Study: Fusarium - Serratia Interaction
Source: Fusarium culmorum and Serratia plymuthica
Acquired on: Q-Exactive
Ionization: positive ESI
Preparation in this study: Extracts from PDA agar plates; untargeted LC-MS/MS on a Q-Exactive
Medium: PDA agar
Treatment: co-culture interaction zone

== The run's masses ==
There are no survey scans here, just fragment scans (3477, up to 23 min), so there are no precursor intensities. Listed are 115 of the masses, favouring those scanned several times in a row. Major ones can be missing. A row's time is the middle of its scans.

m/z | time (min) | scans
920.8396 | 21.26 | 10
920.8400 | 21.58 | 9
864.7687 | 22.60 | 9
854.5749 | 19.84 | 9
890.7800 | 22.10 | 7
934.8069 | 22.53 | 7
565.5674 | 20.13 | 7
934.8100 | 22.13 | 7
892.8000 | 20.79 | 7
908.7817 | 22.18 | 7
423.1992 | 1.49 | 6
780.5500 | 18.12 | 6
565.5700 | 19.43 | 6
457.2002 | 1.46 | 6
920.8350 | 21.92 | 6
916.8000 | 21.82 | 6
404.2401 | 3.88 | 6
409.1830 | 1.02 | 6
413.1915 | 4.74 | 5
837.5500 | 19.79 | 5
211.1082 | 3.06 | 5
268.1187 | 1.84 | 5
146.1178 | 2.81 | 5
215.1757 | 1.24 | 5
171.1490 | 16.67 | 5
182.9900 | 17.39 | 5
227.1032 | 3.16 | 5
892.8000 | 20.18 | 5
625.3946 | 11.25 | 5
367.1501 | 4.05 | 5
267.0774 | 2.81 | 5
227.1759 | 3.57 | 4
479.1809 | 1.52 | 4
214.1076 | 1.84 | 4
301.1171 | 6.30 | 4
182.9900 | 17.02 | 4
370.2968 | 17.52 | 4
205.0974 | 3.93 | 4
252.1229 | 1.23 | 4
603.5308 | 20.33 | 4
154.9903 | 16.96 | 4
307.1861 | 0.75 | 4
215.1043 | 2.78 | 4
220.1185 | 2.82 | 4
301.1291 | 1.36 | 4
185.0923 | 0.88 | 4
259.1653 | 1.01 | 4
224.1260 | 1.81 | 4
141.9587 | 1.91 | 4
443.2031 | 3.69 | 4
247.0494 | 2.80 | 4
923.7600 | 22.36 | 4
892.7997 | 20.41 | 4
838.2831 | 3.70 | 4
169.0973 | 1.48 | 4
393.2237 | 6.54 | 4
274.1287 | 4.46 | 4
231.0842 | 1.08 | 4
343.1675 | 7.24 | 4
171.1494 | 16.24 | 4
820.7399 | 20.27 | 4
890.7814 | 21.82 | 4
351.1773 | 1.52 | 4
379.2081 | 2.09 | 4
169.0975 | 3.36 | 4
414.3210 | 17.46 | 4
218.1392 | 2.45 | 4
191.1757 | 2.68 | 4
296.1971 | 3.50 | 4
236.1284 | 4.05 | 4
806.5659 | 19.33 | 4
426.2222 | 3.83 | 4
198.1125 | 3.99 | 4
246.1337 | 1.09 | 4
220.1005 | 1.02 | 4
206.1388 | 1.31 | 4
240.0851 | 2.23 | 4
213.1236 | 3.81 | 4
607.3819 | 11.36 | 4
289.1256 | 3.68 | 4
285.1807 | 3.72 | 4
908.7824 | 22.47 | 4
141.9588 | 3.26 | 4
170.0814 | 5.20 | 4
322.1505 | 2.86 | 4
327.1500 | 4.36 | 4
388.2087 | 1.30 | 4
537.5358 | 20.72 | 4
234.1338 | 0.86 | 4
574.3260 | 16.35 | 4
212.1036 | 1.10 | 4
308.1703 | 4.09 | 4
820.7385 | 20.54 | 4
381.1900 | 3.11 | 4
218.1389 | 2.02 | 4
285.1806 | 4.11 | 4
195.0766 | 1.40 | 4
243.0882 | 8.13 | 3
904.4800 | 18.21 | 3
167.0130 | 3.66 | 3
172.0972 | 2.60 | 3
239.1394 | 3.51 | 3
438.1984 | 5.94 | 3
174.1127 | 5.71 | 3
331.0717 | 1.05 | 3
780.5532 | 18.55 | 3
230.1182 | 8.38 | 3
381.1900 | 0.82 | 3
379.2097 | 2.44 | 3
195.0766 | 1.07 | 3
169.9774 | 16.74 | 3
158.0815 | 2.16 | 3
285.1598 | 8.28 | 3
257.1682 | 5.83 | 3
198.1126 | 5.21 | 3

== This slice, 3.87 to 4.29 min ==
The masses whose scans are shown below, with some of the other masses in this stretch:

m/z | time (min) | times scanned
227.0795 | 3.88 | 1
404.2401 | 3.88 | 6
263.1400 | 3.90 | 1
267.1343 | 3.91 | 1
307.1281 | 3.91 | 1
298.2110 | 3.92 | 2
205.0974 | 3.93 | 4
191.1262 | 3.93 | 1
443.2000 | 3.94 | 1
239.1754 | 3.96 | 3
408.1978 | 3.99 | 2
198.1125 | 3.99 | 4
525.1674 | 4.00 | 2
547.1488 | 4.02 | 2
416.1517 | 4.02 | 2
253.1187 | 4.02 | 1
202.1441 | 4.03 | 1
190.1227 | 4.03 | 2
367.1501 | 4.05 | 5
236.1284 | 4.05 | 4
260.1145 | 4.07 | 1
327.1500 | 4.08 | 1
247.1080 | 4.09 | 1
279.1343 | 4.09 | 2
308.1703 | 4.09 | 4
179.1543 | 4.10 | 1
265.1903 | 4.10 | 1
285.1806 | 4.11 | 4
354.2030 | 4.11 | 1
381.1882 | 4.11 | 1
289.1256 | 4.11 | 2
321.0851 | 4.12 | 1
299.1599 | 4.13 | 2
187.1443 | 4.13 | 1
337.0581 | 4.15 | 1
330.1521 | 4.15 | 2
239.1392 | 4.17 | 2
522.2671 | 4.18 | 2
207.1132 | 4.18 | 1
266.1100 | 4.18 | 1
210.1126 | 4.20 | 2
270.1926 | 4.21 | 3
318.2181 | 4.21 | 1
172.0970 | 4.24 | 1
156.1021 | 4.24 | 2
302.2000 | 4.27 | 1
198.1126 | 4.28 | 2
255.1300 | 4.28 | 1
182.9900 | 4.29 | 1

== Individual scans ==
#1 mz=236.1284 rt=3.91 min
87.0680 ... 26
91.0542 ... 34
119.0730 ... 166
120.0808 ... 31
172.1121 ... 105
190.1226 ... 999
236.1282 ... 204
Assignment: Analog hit: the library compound | CC(O)CNC(Cc1ccccc1)C(=O)O | [M+H]+ | delta +12.0000 | +C. Ion C13H18NO3+, neutral C13H17NO3. The formula is firmer than the structure.
Peaks:
  236.1282 = C13H18NO3+ (precursor)
  190.1226 = C12H16NO+ loss of CH2O2
  172.1121 = C12H14N+ loss of CH2O2 + H2O
  120.0808 = C8H10N+
  91.0542 = C7H7+

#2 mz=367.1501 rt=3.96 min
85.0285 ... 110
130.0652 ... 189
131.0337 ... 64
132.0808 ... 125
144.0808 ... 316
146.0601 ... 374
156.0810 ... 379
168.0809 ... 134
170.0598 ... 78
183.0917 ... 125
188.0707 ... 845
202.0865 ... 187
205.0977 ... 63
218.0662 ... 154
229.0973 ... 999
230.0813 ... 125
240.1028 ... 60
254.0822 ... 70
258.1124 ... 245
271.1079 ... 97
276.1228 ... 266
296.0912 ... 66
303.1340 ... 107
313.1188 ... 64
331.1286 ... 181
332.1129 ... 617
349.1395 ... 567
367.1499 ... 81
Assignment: Tentative: 1-beta-D-Glucopyranosyl-L-tryptophan (C17H22N2O7, [M+H]+), C(=O)(O)C(N)Cc1cn(C2OC(CO)C(O)C(O)C2O)c2ccccc12, or a close isomer.
Peaks:
  367.1499 = C17H23N2O7+ (precursor)
  332.1129 = C17H18NO6+ loss of H2O + NH3
  303.1340 = C16H19N2O4+ loss of CH2O2 + H2O
  276.1228 = C15H18NO4+ loss of C2H5NO3
  258.1124 = C15H16NO3+
  240.1028 = C15H14NO2+
  230.0813 = C13H12NO3+
  229.0973 = C13H13N2O2+
  218.0662 = C8H12NO6+
  202.0865 = C12H12NO2+
  188.0707 = C11H10NO2+
  183.0917 = C12H11N2+
  170.0598 = C11H8NO+
  168.0809 = C12H10N+
  156.0810 = C11H10N+
  146.0601 = C9H8NO+
  144.0808 = C10H10N+
  132.0808 = C9H10N+
  130.0652 = C9H8N+
  85.0285 = C4H5O2+

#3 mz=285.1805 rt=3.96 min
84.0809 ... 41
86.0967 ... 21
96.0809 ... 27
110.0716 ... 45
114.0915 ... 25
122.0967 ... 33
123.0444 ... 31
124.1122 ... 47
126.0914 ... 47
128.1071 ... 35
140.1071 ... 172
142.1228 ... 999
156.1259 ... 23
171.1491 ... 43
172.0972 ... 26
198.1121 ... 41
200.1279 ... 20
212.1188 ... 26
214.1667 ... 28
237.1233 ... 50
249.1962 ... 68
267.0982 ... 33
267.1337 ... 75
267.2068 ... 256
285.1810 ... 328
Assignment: Ion formula probably C14H25N2O4+. This scan alone may not settle the call.
Peaks:
  285.1810 = C14H25N2O4+ (precursor)
  237.1233 = C12H17N2O3+
  198.1121 = C10H16NO3+ loss of C4H9NO
  171.1491 = C9H19N2O+
  142.1228 = C8H16NO+
  140.1071 = C8H14NO+
  126.0914 = C7H12NO+
  124.1122 = C8H14N+
  84.0809 = C5H10N+

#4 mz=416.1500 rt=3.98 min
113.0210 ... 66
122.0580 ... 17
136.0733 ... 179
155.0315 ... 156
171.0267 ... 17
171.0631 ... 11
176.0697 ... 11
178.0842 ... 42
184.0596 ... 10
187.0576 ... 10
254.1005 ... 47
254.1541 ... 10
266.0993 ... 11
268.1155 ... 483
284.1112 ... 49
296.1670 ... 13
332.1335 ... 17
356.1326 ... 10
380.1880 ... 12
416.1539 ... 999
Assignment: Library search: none. Ranked ion formulas (unconfirmed): C20H27NNaO5S+, score 0.12.

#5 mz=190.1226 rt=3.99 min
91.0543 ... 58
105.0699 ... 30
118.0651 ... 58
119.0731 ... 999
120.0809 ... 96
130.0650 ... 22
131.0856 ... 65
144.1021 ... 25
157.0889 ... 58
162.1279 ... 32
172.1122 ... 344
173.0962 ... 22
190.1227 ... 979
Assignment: Ion formula C12H16NO+; adduct and structure open. Possibly formed in the source.
Peaks:
  190.1227 = C12H16NO+ (precursor)
  172.1122 = C12H14N+ loss of H2O
  131.0856 = C10H11+ loss of C2H5NO
  120.0809 = C8H10N+ loss of C4H6O
  119.0731 = C8H9N+•
  118.0651 = C8H8N+ loss of C4H8O
  91.0543 = C7H7+ loss of C5H9NO

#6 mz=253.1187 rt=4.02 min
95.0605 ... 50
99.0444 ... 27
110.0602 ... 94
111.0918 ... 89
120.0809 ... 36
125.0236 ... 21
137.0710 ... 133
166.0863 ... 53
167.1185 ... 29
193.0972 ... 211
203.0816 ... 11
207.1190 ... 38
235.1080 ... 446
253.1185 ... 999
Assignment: Ion C12H17N2O4+, likely [M+H]+ of C12H16N2O4; structure open.
Chance of each structure for C12H16N2O4 [M+H]+:
  3-ethyl-2,5-pyrazinedipropanoic acid, CCc1nc(CCC(=O)O)cnc1CCC(=O)O: 25%
  something else: 75%
Peaks:
  253.1185 = C12H17N2O4+ (precursor)
  235.1080 = C12H15N2O3+ loss of H2O
  193.0972 = C10H13N2O2+ loss of C2H4O2
  167.1185 = C9H15N2O+ loss of C3H2O3
  166.0863 = C9H12NO2+ loss of C3H5NO2
  137.0710 = C7H9N2O+
  125.0236 = C6H5O3+
  120.0809 = C8H10N+
  111.0918 = C6H11N2+
  110.0602 = C6H8NO+
  99.0444 = C5H7O2+
  95.0605 = C5H7N2+

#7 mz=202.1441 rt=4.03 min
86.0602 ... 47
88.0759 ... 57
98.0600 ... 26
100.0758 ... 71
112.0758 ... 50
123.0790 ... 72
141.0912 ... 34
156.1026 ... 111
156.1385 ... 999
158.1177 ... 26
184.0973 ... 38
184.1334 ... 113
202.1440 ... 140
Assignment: Ion C10H20NO3+, likely [M+H]+ of C10H19NO3; structure open. Likely class: Carboxylic acids and derivatives.
Chance of each structure for C10H19NO3 [M+H]+:
  CC(=O)C(C)NC(CC(C)C)C(=O)O (in silico): 8%
  CCC(C)C(NC(C)C(C)=O)C(=O)O (in silico): 7%
  something else: 85%
Peaks:
  202.1440 = C10H20NO3+ (precursor)
  184.1334 = C10H18NO2+ loss of H2O
  156.1385 = C9H18NO+ loss of CH2O2
  156.1026 = C8H14NO2+ loss of C2H6O
  112.0758 = C6H10NO+ loss of C4H10O2
  100.0758 = C5H10NO+
  88.0759 = C4H10NO+
  86.0602 = C4H8NO+

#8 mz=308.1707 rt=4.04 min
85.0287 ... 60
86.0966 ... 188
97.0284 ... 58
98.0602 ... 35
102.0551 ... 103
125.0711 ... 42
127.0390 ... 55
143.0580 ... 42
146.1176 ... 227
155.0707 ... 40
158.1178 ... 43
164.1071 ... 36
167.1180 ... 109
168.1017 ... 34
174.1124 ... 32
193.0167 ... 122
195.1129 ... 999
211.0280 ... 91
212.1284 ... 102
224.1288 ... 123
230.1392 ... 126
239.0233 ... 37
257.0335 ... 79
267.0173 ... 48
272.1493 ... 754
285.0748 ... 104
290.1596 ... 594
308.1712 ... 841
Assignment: Ion C13H26NO7+, likely [M+H]+ of C13H25NO7; structure open.
Peaks:
  308.1712 = C13H26NO7+ (precursor)
  290.1596 = C13H24NO6+ loss of H2O
  272.1493 = C13H22NO5+ loss of 2 H2O
  230.1392 = C11H20NO4+ loss of C2H6O3
  224.1288 = C12H18NO3+
  212.1284 = C11H18NO3+
  158.1178 = C8H16NO2+
  155.0707 = C8H11O3+
  146.1176 = C7H16NO2+
  127.0390 = C6H7O3+
  102.0551 = C4H8NO2+
  97.0284 = C5H5O2+
  86.0966 = C5H12N+
  85.0287 = C4H5O2+

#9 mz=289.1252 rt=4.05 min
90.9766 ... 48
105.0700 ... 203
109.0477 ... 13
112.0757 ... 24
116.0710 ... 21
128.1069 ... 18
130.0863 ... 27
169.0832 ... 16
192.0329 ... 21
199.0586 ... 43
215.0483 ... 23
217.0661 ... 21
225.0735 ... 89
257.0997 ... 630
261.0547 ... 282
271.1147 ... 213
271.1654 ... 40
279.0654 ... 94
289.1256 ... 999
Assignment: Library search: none. No formula scored well. Mass differences fit H2O to 271.1147, CH4O to 257.0997. By mass alone: 105.0700 C8H9+.

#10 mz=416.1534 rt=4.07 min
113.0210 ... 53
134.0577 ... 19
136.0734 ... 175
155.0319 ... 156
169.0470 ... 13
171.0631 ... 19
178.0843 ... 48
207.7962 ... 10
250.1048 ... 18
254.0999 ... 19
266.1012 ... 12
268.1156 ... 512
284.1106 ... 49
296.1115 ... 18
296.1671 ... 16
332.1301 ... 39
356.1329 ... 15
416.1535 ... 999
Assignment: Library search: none. Ranked ion formulas (unconfirmed): C16H27NNaO10+, score 0.46.

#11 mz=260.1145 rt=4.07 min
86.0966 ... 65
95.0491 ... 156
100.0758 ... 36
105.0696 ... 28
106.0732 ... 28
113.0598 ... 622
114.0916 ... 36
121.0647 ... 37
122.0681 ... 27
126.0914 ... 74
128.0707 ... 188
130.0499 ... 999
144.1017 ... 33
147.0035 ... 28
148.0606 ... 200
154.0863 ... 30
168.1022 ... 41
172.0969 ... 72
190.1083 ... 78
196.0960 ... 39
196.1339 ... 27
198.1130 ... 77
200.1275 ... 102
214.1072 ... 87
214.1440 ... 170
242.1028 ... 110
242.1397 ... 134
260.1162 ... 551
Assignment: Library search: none. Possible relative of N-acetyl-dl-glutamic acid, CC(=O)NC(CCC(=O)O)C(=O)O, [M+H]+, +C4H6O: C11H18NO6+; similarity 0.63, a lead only. Ranked ion formulas (unconfirmed): C11H18NO6+, score 0.77. The first would be C11H17NO6 as [M+H]+. Under C11H18NO6+: fragments: 242.1028 C11H16NO5+, 214.1072 C10H16NO4+, 198.1130 C10H16NO3+, 190.1083 C8H16NO4+, 172.0969 C8H14NO3+, 168.1022 C9H14NO2+, 148.0606 C5H10NO4+, 130.0499 C5H8NO3+, 128.0707 C6H10NO2+, 126.0914 C7H12NO+, 113.0598 C6H9O2+, 95.0491 C6H7O+, 86.0966 C5H12N+.

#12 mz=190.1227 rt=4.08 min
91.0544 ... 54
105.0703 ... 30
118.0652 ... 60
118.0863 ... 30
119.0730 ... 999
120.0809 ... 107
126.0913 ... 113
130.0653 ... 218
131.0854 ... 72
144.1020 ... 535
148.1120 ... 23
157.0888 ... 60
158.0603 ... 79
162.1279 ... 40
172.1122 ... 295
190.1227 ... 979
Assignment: Ion formula C12H16NO+; adduct and structure open. Possibly formed in the source.
Peaks:
  190.1227 = C12H16NO+ (precursor)
  172.1122 = C12H14N+ loss of H2O
  131.0854 = C10H11+ loss of C2H5NO
  130.0653 = C9H8N+ loss of C3H8O
  126.0913 = C7H12NO+ loss of C5H4
  120.0809 = C8H10N+ loss of C4H6O
  119.0730 = C8H9N+•
  118.0652 = C8H8N+ loss of C4H8O
  91.0544 = C7H7+ loss of C5H9NO

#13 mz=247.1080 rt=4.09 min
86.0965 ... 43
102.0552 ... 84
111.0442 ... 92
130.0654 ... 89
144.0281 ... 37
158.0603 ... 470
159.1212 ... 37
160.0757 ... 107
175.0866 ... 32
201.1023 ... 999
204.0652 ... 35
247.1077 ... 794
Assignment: Ion C13H15N2O3+, likely [M+H]+ of C13H14N2O3; structure open. Likely class: Carboxylic acids and derivatives.
Peaks:
  247.1077 = C13H15N2O3+ (precursor)
  201.1023 = C12H13N2O+ loss of CH2O2
  160.0757 = C10H10NO+ loss of C3H5NO2
  158.0603 = C10H8NO+ loss of C3H7NO2
  130.0654 = C9H8N+
  111.0442 = C6H7O2+
  102.0552 = C4H8NO2+

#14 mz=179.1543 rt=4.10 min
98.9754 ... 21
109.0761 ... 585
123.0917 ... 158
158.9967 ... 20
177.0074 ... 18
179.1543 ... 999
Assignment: Ion C11H19N2+, likely [M+H]+ of C11H18N2; structure open.
Peaks:
  179.1543 = C11H19N2+ (precursor)
  123.0917 = C7H11N2+ loss of C4H8
  109.0761 = C6H9N2+ loss of C5H10

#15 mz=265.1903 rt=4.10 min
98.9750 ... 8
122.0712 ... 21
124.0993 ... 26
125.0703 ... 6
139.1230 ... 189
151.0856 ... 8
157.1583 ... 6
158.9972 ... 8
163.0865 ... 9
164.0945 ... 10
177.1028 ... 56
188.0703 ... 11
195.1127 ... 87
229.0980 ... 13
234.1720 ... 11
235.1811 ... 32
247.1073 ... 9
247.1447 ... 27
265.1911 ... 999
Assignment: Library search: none. Ranked ion formulas (unconfirmed): C15H25N2O2+, score 0.46. By mass alone: 139.1230 C8H15N2+.

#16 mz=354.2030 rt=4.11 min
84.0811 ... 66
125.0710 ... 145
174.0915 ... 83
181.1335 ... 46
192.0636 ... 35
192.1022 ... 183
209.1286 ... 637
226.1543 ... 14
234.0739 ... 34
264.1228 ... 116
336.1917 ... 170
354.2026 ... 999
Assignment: Ion formula probably C17H28N3O5+.
Peaks:
  354.2026 = C17H28N3O5+ (precursor)
  336.1917 = C17H26N3O4+ loss of H2O
  264.1228 = C14H18NO4+ loss of C3H10N2O
  209.1286 = C11H17N2O2+
  192.1022 = C11H14NO2+
  181.1335 = C10H17N2O+
  174.0915 = C11H12NO+
  125.0710 = C6H9N2O+
  84.0811 = C5H10N+

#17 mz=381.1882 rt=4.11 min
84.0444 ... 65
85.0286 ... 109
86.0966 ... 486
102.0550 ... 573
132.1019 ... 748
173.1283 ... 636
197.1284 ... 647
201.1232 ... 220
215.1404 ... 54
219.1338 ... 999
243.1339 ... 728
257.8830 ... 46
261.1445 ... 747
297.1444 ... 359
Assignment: Ion C15H29N2O9+, likely [M+H]+ of C15H28N2O9; structure open.
Peaks:
  297.1444 = C14H21N2O5+
  261.1445 = C11H21N2O5+
  243.1339 = C11H19N2O4+
  219.1338 = C9H19N2O4+
  215.1404 = C10H19N2O3+
  201.1232 = C9H17N2O3+
  197.1284 = C10H17N2O2+
  173.1283 = C8H17N2O2+
  132.1019 = C6H14NO2+
  102.0550 = C4H8NO2+
  86.0966 = C5H12N+
  85.0286 = C4H5O2+
  84.0444 = C4H6NO+

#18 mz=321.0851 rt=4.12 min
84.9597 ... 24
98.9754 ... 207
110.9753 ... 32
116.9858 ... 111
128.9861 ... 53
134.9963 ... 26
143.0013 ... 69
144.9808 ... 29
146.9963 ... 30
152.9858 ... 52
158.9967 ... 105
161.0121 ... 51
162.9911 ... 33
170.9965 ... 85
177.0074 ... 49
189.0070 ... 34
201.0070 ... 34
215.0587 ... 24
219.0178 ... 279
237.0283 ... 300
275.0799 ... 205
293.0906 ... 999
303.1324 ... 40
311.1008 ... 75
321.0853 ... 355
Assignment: Likely metal adduct ion.

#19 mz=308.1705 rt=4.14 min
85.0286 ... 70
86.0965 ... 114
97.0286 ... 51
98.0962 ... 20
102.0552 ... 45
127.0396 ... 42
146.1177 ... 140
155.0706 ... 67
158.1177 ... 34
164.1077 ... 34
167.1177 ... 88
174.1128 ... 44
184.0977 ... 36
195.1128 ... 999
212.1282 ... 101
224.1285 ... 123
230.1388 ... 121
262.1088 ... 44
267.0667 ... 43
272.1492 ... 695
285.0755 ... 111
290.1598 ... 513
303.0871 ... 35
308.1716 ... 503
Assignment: Ion C13H26NO7+, likely [M+H]+ of C13H25NO7; structure open.
Peaks:
  308.1716 = C13H26NO7+ (precursor)
  290.1598 = C13H24NO6+ loss of H2O
  272.1492 = C13H22NO5+ loss of 2 H2O
  230.1388 = C11H20NO4+ loss of C2H6O3
  224.1285 = C12H18NO3+
  212.1282 = C11H18NO3+
  174.1128 = C8H16NO3+
  155.0706 = C8H11O3+
  146.1177 = C7H16NO2+
  127.0396 = C6H7O3+
  102.0552 = C4H8NO2+
  97.0286 = C5H5O2+
  86.0965 = C5H12N+
  85.0286 = C4H5O2+

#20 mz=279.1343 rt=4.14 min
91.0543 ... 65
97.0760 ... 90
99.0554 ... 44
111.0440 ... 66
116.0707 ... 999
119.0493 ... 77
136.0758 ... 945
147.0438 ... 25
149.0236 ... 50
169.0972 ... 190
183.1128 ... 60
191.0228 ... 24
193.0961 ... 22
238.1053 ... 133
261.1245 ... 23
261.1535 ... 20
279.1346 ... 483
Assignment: Tentative: tyrosyl-proline (C14H18N2O4, [M+H]+), NC(Cc1ccc(O)cc1)C(=O)N1CCCC1C(=O)O, or a close isomer.
Peaks:
  279.1346 = C14H19N2O4+ (precursor)
  147.0438 = C9H7O2+
  136.0758 = C8H10NO+
  119.0493 = C8H7O+
  116.0707 = C5H10NO2+
  91.0543 = C7H7+

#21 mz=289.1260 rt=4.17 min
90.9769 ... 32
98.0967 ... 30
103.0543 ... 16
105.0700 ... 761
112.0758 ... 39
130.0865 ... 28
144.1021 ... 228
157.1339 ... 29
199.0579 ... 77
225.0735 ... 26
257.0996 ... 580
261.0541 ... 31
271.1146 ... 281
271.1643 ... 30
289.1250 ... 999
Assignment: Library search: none. No formula scored well. Mass differences fit H2O to 271.1146, CH4O to 257.0996. By mass alone: 105.0700 C8H9+.

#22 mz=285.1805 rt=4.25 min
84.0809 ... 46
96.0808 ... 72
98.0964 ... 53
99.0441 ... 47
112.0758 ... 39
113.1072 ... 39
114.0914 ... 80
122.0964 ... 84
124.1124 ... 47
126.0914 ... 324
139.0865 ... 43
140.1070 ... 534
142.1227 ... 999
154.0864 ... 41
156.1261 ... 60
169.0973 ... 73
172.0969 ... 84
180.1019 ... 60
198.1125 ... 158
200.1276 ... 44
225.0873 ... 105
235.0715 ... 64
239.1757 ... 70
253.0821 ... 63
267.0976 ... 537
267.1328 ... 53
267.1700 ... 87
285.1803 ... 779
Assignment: Ion formula C14H25N2O4+; adduct and structure open.
Peaks:
  285.1803 = C14H25N2O4+ (precursor)
  267.1700 = C14H23N2O3+ loss of H2O
  239.1757 = C13H23N2O2+ loss of CH2O2
  200.1276 = C10H18NO3+ loss of C4H7NO
  198.1125 = C10H16NO3+ loss of C4H9NO
  180.1019 = C10H14NO2+
  172.0969 = C8H14NO3+
  169.0973 = C8H13N2O2+
  154.0864 = C8H12NO2+
  142.1227 = C8H16NO+
  140.1070 = C8H14NO+
  139.0865 = C7H11N2O+
  126.0914 = C7H12NO+
  124.1124 = C8H14N+
  122.0964 = C8H12N+
  114.0914 = C6H12NO+
  99.0441 = C5H7O2+
  98.0964 = C6H12N+
  96.0808 = C6H10N+
  84.0809 = C5H10N+

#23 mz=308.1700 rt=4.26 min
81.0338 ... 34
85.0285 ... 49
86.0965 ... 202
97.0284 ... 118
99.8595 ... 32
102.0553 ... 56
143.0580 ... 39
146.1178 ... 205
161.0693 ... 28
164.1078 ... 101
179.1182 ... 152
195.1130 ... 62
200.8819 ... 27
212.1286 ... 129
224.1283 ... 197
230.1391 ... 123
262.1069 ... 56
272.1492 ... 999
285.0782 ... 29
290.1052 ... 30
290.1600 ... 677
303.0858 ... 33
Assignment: Ion C13H26NO7+, likely [M+H]+ of C13H25NO7; structure open.
Peaks:
  290.1600 = C13H24NO6+ loss of H2O
  272.1492 = C13H22NO5+ loss of 2 H2O
  230.1391 = C11H20NO4+ loss of C2H6O3
  224.1283 = C12H18NO3+
  212.1286 = C11H18NO3+
  164.1078 = C10H14NO+
  146.1178 = C7H16NO2+
  102.0553 = C4H8NO2+
  97.0284 = C5H5O2+
  86.0965 = C5H12N+
  85.0285 = C4H5O2+

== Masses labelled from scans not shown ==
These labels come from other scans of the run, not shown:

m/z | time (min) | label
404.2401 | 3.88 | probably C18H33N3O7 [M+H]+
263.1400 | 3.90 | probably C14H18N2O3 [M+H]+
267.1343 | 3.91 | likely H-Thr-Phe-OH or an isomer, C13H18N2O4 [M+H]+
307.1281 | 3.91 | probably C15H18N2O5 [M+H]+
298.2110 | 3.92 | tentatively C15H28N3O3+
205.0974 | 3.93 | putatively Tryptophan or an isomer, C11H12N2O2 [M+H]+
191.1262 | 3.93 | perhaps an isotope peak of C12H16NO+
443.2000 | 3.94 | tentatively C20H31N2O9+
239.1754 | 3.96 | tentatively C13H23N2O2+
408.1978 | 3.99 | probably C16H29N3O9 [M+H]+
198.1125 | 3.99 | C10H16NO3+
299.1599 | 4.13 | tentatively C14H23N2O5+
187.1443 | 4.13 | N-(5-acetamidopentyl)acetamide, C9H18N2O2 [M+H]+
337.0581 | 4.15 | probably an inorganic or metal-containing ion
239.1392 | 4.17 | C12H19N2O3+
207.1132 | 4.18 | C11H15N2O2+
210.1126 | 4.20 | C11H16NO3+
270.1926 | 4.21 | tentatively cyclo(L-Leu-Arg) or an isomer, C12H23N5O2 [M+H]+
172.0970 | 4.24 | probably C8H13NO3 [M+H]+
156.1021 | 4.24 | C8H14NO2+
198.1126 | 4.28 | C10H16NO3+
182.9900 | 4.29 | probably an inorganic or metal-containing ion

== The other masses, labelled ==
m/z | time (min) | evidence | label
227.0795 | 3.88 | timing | probably [M+Na]+ of the molecule that gives 205.0974 (putatively Tryptophan or an isomer)
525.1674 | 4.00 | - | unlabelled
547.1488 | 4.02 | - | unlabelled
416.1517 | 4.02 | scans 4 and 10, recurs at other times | unlabelled (perhaps background, or a peak's tail)
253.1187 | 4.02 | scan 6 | probably C12H16N2O4 [M+H]+
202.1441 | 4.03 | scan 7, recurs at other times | probably C10H19NO3 [M+H]+ (perhaps background, or a peak's tail)
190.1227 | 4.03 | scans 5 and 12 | C12H16NO+
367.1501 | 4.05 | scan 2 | tentatively 1-beta-D-Glucopyranosyl-L-tryptophan or an isomer, C17H22N2O7 [M+H]+
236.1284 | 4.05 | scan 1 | probably C13H17NO3 [M+H]+
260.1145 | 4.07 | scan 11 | unlabelled
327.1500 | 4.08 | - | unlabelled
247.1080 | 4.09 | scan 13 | probably C13H14N2O3 [M+H]+
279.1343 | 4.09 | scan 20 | tentatively tyrosyl-proline or an isomer, C14H18N2O4 [M+H]+
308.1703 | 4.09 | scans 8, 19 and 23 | probably C13H25NO7 [M+H]+
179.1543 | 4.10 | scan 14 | probably C11H18N2 [M+H]+
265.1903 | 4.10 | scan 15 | unlabelled
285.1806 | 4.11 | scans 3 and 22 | tentatively C14H25N2O4+
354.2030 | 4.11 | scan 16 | tentatively C17H28N3O5+
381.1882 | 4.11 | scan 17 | probably C15H28N2O9 [M+H]+
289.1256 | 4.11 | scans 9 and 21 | unlabelled
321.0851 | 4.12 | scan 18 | probably a metal adduct ion
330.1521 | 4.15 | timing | probably [M+Na]+ of the molecule that gives 308.1703 (C13H25NO7)
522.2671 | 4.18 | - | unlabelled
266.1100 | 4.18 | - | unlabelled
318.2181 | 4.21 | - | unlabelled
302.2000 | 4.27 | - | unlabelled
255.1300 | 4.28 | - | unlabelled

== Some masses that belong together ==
- At 3.93 min, 2 masses probably come from one molecule, putatively Tryptophan or an isomer (C11H12N2O2): 205.0974 [M+H]+ and 227.0795 [M+Na]+.
- At 4.09 min, 2 masses probably come from one molecule, C13H25NO7: 308.1703 [M+H]+ and 330.1521 [M+Na]+.